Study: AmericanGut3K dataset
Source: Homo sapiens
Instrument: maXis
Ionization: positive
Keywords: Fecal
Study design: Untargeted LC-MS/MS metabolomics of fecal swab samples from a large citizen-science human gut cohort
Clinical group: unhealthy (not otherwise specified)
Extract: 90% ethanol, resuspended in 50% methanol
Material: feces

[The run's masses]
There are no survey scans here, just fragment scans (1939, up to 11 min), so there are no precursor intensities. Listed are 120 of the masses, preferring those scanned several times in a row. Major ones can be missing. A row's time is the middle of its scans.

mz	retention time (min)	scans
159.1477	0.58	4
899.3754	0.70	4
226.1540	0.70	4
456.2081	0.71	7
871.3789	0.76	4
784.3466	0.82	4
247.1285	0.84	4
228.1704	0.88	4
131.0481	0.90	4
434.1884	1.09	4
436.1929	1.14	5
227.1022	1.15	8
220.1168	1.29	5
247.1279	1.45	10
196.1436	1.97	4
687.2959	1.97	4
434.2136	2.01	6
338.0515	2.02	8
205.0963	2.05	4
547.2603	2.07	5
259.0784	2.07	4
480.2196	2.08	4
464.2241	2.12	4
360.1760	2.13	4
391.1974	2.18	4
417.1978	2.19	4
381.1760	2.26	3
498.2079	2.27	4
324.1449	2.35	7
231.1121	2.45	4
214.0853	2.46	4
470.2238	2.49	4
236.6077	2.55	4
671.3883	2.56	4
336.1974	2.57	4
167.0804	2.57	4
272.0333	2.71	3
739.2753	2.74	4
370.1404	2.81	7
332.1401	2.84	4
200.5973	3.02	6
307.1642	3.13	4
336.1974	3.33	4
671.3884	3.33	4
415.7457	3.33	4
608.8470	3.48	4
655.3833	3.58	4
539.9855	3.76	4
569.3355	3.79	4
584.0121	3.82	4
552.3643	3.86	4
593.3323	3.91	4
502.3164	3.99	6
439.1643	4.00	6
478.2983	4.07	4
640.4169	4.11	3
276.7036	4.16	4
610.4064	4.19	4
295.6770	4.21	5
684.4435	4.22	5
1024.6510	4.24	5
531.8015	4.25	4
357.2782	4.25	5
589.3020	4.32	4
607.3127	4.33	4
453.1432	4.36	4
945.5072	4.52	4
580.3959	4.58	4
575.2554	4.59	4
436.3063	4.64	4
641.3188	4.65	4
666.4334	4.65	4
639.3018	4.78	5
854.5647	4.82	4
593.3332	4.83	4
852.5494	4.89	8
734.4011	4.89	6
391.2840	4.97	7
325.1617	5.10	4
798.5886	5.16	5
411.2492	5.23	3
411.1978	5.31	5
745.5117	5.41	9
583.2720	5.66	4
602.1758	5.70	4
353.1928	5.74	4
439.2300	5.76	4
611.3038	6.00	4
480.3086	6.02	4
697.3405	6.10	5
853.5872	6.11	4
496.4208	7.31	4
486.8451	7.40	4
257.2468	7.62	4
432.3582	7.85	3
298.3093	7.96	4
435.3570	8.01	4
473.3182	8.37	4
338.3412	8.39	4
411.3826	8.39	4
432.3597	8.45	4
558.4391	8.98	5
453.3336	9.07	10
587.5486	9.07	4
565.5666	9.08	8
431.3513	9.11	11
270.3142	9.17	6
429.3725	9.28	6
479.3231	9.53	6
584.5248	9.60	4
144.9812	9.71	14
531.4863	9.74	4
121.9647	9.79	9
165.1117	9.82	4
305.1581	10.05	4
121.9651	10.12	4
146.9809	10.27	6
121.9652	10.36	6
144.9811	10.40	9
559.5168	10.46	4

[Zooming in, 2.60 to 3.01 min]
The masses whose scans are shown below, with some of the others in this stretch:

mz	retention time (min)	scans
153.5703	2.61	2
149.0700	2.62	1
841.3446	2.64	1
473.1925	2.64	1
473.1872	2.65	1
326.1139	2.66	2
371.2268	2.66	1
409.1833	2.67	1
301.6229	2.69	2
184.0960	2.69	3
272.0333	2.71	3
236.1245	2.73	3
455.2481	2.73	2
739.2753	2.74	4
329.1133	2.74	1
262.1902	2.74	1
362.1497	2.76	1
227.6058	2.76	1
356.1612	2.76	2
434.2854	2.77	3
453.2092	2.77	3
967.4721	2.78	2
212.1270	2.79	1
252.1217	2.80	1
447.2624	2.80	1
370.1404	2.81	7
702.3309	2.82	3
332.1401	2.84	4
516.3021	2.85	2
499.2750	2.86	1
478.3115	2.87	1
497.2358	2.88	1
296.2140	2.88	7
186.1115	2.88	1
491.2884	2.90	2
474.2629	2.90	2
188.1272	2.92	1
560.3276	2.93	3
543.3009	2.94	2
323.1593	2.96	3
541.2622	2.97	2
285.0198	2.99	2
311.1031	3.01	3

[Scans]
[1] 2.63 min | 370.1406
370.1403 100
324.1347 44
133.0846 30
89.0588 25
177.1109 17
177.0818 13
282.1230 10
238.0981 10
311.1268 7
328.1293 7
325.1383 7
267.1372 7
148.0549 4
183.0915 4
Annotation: [M+H]+ of C16H20FN3O6, probably CC(=O)NCC1CN(c2ccc(N(CCO)CC(=O)O)c(F)c2)C(=O)O1. Class: Carboxylic acids and derivatives.
Ranked candidates for C16H20FN3O6 [M+H]+:
  CC(=O)NCC1CN(c2ccc(N(CCO)CC(=O)O)c(F)c2)C(=O)O1 (0.76)
  not listed (0.24)
Assigned peaks:
  370.1403 C16H21FN3O6+ precursor
  328.1293 C14H19FN3O5+ (C2H2O lost)
  324.1347 C15H19FN3O4+ (CH2O2 lost)
  267.1372 C15H20FO3+ (CHN3O3 lost)
  238.0981 C11H13FN3O2+ (C5H8O4 lost)
  177.1109 C8H17O4+ (C8H4FN3O2 lost)
  177.0818 C10H10FN2+ (C6H11NO6 lost)
  148.0549 C9H7FN+
  133.0846 C6H13O3+
  89.0588 C4H9O2+

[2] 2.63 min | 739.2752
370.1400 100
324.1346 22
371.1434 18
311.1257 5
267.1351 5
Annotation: Appears at about the same time as scan 1, and the two masses fit one molecule, C16H20FN3O6, as [M+H]+ there and [2M+H]+ here. [2M+H]+ of C16H20FN3O6; best candidate, uncertain: CC(=O)NCC1CN(c2ccc(N(CCO)CC(=O)O)c(F)c2)C(=O)O1. Another ion of the same compound would help confirm this.

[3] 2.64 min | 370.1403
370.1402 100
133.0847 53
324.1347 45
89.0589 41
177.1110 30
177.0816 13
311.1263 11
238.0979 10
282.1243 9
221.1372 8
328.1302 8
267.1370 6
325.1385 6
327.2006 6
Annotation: [M+H]+ of C16H20FN3O6, probably CC(=O)NCC1CN(c2ccc(N(CCO)CC(=O)O)c(F)c2)C(=O)O1.
Ranked candidates for C16H20FN3O6 [M+H]+:
  CC(=O)NCC1CN(c2ccc(N(CCO)CC(=O)O)c(F)c2)C(=O)O1 (0.75)
  not listed (0.25)
Assigned peaks:
  370.1402 C16H21FN3O6+ precursor
  328.1302 C14H19FN3O5+ (C2H2O lost)
  324.1347 C15H19FN3O4+ (CH2O2 lost)
  267.1370 C15H20FO3+ (CHN3O3 lost)
  238.0979 C11H13FN3O2+ (C5H8O4 lost)
  177.1110 C8H17O4+ (C8H4FN3O2 lost)
  177.0816 C10H10FN2+ (C6H11NO6 lost)
  133.0847 C6H13O3+
  89.0589 C4H9O2+

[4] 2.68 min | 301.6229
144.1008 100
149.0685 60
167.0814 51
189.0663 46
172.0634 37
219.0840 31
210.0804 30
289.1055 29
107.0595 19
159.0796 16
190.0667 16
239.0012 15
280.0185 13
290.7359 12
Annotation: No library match. No formula scored well.

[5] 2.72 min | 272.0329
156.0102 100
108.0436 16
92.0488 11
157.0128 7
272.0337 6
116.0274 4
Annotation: [M+H]+ of C9H10N4O2S2; best candidate, uncertain: sulfamethizole, Cc1nnc(NS(=O)(=O)c2ccc(N)cc2)s1. The selected precursor is its M+1 isotope peak.

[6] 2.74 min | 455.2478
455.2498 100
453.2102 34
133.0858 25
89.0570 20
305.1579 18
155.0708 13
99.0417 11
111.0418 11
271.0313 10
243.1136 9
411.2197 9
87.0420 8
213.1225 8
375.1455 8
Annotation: Tentative composition C20H39O11+. A better scan would help confirm this.

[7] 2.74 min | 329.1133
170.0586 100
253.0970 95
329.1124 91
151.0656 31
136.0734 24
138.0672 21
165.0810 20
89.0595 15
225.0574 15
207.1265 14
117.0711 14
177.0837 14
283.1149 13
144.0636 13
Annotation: Tentative composition C17H17N2O5+. A better scan would help confirm this.
Assigned peaks:
  329.1124 C17H17N2O5+ precursor
  253.0970 C15H13N2O2+ (C2H4O3 lost)
  170.0586 C11H8NO+ (C6H9NO4 lost)
  144.0636 C6H10NO3+ (C11H7NO2 lost)

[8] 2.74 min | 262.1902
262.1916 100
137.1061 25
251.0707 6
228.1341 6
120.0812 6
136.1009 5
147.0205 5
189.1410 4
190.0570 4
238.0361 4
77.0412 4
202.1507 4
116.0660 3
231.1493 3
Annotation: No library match. No formula scored well. Small ions: 120.0812 C8H10N+.

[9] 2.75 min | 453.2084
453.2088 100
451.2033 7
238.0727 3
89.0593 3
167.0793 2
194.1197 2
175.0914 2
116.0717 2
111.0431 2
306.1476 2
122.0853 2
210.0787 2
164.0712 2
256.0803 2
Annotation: Tentative composition C24H31F2O6+. A better scan would help confirm this.

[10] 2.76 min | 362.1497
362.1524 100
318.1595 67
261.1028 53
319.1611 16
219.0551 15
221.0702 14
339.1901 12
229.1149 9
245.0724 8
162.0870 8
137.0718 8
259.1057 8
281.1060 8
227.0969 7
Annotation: [M+H]+ of C18H20FN3O4, probably Levofloxacin, CC1COc2c(N3CCN(C)CC3)c(F)cc3c(=O)c(C(=O)O)cn1c23. Class: Quinolines and derivatives.
Ranked candidates for C18H20FN3O4 [M+H]+:
  Levofloxacin, CC1COc2c(N3CCN(C)CC3)c(F)cc3c(=O)c(C(=O)O)cn1c23 (0.80)
  COc1c(N2CCNCC2)c(F)cc2c(=O)c(C(=O)O)cn(C3CC3)c12 (0.04)
  CC1C(C(=O)O)Oc2c(N3CCN(C)CC3)c(F)cc3c(=O)ccn1c23 (0.04)
  not listed (0.12)
Assigned peaks:
  362.1524 C18H21FN3O4+ precursor
  318.1595 C17H21FN3O2+ (CO2 lost)
  281.1060 C17H14FN2O+
  245.0724 C13H10FN2O2+ (C5H11NO2 lost)
  227.0969 C14H12FN2+ (C4H9NO4 lost)
  221.0702 C11H10FN2O2+ (C7H11NO2 lost)
  219.0551 C11H8FN2O2+ (C7H13NO2 lost)
  162.0870 C5H12N3O3+
  137.0718 C4H10FN2O2+

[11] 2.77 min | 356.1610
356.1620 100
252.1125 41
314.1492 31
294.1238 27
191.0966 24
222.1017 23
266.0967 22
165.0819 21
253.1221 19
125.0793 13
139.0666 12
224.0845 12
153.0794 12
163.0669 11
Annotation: Tentative composition C16H23FN3O5+.
Ranked candidates for C16H22FN3O5 [M+H]+:
  CC(=O)NCC1CN(c2ccc(NCCOCCO)c(F)c2)C(=O)O1 (0.15)
  CC(=O)NCC1CN(c2ccc(N(CCO)CCO)c(F)c2)C(=O)O1 (0.11)
  not listed (0.74)
Assigned peaks:
  356.1620 C16H23FN3O5+ precursor
  314.1492 C14H21FN3O4+ (C2H2O lost)
  294.1238 C14H17FN3O3+ (C2H6O2 lost)
  253.1221 C14H18FO3+ (C2H5N3O2 lost)
  224.0845 C15H11FN+
  191.0966 C11H12FN2+ (C5H11NO5 lost)
  165.0819 C9H10FN2+ (C7H13NO5 lost)
  163.0669 C9H8FN2+ (C7H15NO5 lost)
  139.0666 C7H8FN2+

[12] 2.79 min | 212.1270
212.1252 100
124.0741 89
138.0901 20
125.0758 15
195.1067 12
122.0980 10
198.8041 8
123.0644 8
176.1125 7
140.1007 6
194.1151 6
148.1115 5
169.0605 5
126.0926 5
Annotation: Ion formula C11H18NO3+; adduct and structure open.
Assigned peaks:
  212.1252 C11H18NO3+ precursor
  194.1151 C11H16NO2+ (H2O lost)
  148.1115 C10H14N+ (CH2O2 + H2O lost)
  138.0901 C8H12NO+ (C3H6O2 lost)
  124.0741 C7H10NO+ (C4H8O2 lost)

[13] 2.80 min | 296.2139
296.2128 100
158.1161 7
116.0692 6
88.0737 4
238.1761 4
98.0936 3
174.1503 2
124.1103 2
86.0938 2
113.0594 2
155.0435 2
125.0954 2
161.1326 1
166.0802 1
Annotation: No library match. No formula scored well. Small ions: 161.1326 C12H17+.

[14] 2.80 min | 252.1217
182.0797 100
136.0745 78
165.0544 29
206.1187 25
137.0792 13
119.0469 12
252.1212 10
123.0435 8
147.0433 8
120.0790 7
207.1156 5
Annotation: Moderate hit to Tyr-C4:0, N(C(=O)CCC)C(Cc1ccc(O)cc1)C(=O)O; C13H17NO4 as [M+H]+. The formula is firmer than the structure.
Assigned peaks:
  252.1212 C13H18NO4+ precursor
  182.0797 C9H12NO3+ (C4H6O lost)
  165.0544 C9H9O3+ (C4H9NO lost)
  147.0433 C9H7O2+ (C4H11NO2 lost)
  136.0745 C8H10NO+ (C5H8O3 lost)
  123.0435 C7H7O2+ (C6H11NO2 lost)

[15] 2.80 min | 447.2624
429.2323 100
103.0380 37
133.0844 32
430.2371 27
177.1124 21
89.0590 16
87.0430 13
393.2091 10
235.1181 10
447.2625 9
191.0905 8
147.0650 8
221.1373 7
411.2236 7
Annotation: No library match. No formula scored well. Small ions: 103.0380 C4H7O3+, 89.0590 C4H9O2+, 87.0430 C4H7O2+.

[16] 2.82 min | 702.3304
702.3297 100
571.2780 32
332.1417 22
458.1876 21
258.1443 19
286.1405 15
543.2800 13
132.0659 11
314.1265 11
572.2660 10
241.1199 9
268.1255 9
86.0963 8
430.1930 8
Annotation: Likely formula C29H47N7O13 ([M+H]+, ion C29H48N7O13+).
Assigned peaks:
  702.3297 C29H48N7O13+ precursor
  132.0659 C5H10NO3+
  86.0963 C5H12N+

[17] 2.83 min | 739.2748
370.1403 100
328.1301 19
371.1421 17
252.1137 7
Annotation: Appears at about the same time as scan 1, and the two masses fit one molecule, C16H20FN3O6, as [M+H]+ there and [2M+H]+ here. So this ion is probably C32H41F2N6O12+.

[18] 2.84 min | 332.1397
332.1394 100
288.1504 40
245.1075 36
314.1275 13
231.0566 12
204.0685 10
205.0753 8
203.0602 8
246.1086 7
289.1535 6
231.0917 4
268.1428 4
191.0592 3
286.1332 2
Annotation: Ion formula C17H19FN3O3+; adduct and structure open. Class: Quinolines and derivatives.
Assigned peaks:
  332.1394 C17H19FN3O3+ precursor
  314.1275 C17H17FN3O2+ (H2O lost)
  288.1504 C16H19FN3O+ (CO2 lost)
  286.1332 C16H17FN3O+ (CH2O2 lost)
  231.0566 C12H8FN2O2+ (C5H11NO lost)
  191.0592 C10H8FN2O+ (C7H11NO2 lost)

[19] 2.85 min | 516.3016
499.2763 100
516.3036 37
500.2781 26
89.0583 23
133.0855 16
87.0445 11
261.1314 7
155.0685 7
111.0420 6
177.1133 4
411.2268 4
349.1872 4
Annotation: Likely formula C22H42O12 ([M+NH4]+, ion C22H46NO12+).
Ranked candidates for C22H42O12 [M+NH4]+:
  OCCOCCOCCOCCOC1COC2C(OCCOCCOCCOCCO)COC12 (0.46)
  O=C(CCCCC(=O)OCCOCCOCCOCCO)OCCOCCOCCOCCO (0.07)
  not listed (0.47)
Assigned peaks:
  516.3036 C22H46NO12+ precursor
  499.2763 C22H43O12+ (NH3 lost)
  261.1314 C12H21O6+
  155.0685 C8H11O3+
  133.0855 C6H13O3+
  111.0420 C6H7O2+
  89.0583 C4H9O2+
  87.0445 C4H7O2+

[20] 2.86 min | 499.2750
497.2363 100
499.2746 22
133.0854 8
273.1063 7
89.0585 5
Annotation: Appears at about the same time as scan 19, and the two masses fit one molecule, C22H42O12, as [M+NH4]+ there and [M+H]+ here. So this ion is probably C22H43O12+.

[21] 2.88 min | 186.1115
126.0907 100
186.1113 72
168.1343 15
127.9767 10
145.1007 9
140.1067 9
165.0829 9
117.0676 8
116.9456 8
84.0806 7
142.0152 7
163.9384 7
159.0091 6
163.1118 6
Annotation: Likely formula C9H15NO3 ([M+H]+, ion C9H16NO3+).
Assigned peaks:
  186.1113 C9H16NO3+ precursor
  140.1067 C8H14NO+ (CH2O2 lost)
  126.0907 C7H12NO+ (C2H4O2 lost)
  84.0806 C5H10N+ (C4H6O3 lost)

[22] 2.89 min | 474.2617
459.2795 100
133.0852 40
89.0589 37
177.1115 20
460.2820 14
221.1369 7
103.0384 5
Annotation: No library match. No formula scored well. Small ions: 103.0384 C4H7O3+, 89.0589 C4H9O2+.

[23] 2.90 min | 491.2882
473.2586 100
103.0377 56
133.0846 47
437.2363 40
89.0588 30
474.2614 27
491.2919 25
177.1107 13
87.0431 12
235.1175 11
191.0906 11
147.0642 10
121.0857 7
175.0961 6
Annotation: Tentative composition C28H44O5P+. The call may need more than this one scan.

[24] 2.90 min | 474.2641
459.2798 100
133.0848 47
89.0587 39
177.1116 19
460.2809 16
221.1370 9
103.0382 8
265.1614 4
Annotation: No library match. No formula scored well. Small ions: 103.0382 C4H7O3+, 89.0587 C4H9O2+.

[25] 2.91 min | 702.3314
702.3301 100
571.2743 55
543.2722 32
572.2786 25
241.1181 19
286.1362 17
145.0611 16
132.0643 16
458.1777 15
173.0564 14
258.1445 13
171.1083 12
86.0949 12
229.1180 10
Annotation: Tentative composition C29H48N7O13+. A better scan would help confirm this.
Assigned peaks:
  702.3301 C29H48N7O13+ precursor
  173.0564 C7H5N6+
  145.0611 C5H9N2O3+
  132.0643 C5H10NO3+
  86.0949 C5H12N+

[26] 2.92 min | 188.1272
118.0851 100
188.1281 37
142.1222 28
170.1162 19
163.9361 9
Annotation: Likely formula C9H17NO3 ([M+H]+, ion C9H18NO3+).
Assigned peaks:
  188.1281 C9H18NO3+ precursor
  170.1162 C9H16NO2+ (H2O lost)
  142.1222 C8H16NO+ (CH2O2 lost)
  118.0851 C5H12NO2+ (C4H6O lost)

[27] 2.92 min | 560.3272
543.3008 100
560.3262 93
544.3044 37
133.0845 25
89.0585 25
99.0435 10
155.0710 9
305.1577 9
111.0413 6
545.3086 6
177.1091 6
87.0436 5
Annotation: Likely formula C24H46O13 ([M+NH4]+, ion C24H50NO13+).
Assigned peaks:
  560.3262 C24H50NO13+ precursor
  543.3008 C24H47O13+ (NH3 lost)
  305.1577 C14H25O7+
  133.0845 C6H13O3+
  99.0435 C5H7O2+
  89.0585 C4H9O2+
  87.0436 C4H7O2+

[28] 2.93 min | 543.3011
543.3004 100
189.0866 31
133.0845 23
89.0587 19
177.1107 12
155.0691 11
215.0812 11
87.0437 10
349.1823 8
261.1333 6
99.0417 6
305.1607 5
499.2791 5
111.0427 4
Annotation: Elutes with scan 27, and together they fit one molecule, C24H46O13, as [M+NH4]+ there and [M+H]+ here. So this ion is probably C24H47O13+.
Assigned peaks:
  543.3004 C24H47O13+ precursor
  349.1823 C16H29O8+ (C8H18O5 lost)
  261.1333 C12H21O6+
  177.1107 C8H17O4+
  155.0691 C8H11O3+
  133.0845 C6H13O3+
  111.0427 C6H7O2+
  89.0587 C4H9O2+
  87.0437 C4H7O2+

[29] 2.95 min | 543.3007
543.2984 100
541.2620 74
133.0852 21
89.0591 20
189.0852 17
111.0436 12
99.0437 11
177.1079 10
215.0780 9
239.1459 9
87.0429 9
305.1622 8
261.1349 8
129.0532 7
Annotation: Elutes with scan 27, and together they fit one molecule, C24H46O13, as [M+NH4]+ there and [M+H]+ here. That would make the ion C24H47O13+.

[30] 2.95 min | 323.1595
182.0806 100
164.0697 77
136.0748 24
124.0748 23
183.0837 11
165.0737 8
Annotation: Tentative composition C16H23N2O5+.
Assigned peaks:
  182.0806 C9H12NO3+ (C7H11NO2 lost)
  164.0697 C9H10NO2+ (C7H13NO3 lost)
  136.0748 C8H10NO+ (C8H13NO4 lost)
  124.0748 C7H10NO+ (C9H13NO4 lost)

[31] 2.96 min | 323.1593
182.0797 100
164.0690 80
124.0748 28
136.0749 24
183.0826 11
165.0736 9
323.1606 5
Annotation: Tentative composition C16H23N2O5+.
Assigned peaks:
  323.1606 C16H23N2O5+ precursor
  182.0797 C9H12NO3+ (C7H11NO2 lost)
  164.0690 C9H10NO2+ (C7H13NO3 lost)
  136.0749 C8H10NO+ (C8H13NO4 lost)
  124.0748 C7H10NO+ (C9H13NO4 lost)

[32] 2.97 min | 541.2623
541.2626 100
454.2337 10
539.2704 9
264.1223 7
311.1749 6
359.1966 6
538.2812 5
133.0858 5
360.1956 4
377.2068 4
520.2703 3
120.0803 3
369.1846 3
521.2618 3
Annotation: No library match. No formula scored well. Small ions: 120.0803 C8H10N+.

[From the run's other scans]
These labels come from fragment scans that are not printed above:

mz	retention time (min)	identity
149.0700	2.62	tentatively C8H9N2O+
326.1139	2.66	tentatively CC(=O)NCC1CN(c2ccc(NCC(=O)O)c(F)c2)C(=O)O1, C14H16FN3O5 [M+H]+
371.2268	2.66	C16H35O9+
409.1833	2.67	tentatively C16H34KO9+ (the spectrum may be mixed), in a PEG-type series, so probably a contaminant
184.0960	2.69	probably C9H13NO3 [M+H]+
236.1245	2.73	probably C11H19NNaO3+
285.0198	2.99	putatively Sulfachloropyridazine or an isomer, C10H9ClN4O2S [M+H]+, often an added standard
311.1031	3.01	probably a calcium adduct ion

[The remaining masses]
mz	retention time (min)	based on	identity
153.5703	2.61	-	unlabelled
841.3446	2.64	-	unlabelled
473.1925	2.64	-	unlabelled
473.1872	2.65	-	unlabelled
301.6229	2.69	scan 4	unlabelled
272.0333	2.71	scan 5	perhaps an isotope peak of C9H11N4O2S2+
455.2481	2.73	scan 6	tentatively C20H39O11+, in a PEG-type series, so probably a contaminant
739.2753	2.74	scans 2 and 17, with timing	probably [2M+H]+ of the molecule that gives 370.1404 (C16H20FN3O6)
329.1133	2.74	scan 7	tentatively C17H17N2O5+
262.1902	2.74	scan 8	unlabelled
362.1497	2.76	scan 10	likely Levofloxacin, C18H20FN3O4 [M+H]+
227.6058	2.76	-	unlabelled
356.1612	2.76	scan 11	tentatively C16H23FN3O5+
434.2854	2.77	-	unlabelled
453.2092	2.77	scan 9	tentatively C24H31F2O6+, in a PEG-type series, so probably a contaminant
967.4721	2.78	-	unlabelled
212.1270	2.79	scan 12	C11H18NO3+
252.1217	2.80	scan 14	tentatively Tyr-C4:0 or an isomer, C13H17NO4 [M+H]+
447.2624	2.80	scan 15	unlabelled
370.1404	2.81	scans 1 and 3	likely CC(=O)NCC1CN(c2ccc(N(CCO)CC(=O)O)c(F)c2)C(=O)O1, C16H20FN3O6 [M+H]+
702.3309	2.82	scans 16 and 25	probably C29H47N7O13 [M+H]+
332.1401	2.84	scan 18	C17H19FN3O3+
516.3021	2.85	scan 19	probably C22H42O12 [M+NH4]+, in a PEG-type series, so probably a contaminant
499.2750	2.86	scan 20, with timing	probably [M+H]+ of the molecule that gives 516.3021 (C22H42O12), in a PEG-type series, so probably a contaminant
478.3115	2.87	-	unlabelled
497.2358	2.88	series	probably an ethoxylated polymer, one of a series 44.026 Da apart in neutral mass
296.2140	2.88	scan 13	unlabelled
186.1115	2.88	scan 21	probably C9H15NO3 [M+H]+
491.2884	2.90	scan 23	tentatively C28H44O5P+
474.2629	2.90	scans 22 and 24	unlabelled
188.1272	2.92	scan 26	probably C9H17NO3 [M+H]+
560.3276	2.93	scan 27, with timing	probably [M+NH4]+ of the molecule that gives 543.3009 (C24H46O13), in a PEG-type series, so probably a contaminant
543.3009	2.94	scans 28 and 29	probably C24H46O13 [M+H]+, in a PEG-type series, so probably a contaminant
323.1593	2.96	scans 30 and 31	tentatively C16H23N2O5+
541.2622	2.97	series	probably an ethoxylated polymer, one of a series 44.026 Da apart in neutral mass

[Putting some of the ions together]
- At 2.81 min, 2 masses probably come from one molecule, likely CC(=O)NCC1CN(c2ccc(N(CCO)CC(=O)O)c(F)c2)C(=O)O1 (C16H20FN3O6): 370.1404 [M+H]+ and 739.2753 [2M+H]+.
- At 2.85 min, 2 masses probably come from one molecule, C22H42O12, in a PEG-type series, so probably a contaminant: 516.3021 [M+NH4]+ and 499.2750 [M+H]+.
- At 2.94 min, 2 masses probably come from one molecule, C24H46O13, in a PEG-type series, so probably a contaminant: 543.3009 [M+H]+ and 560.3276 [M+NH4]+.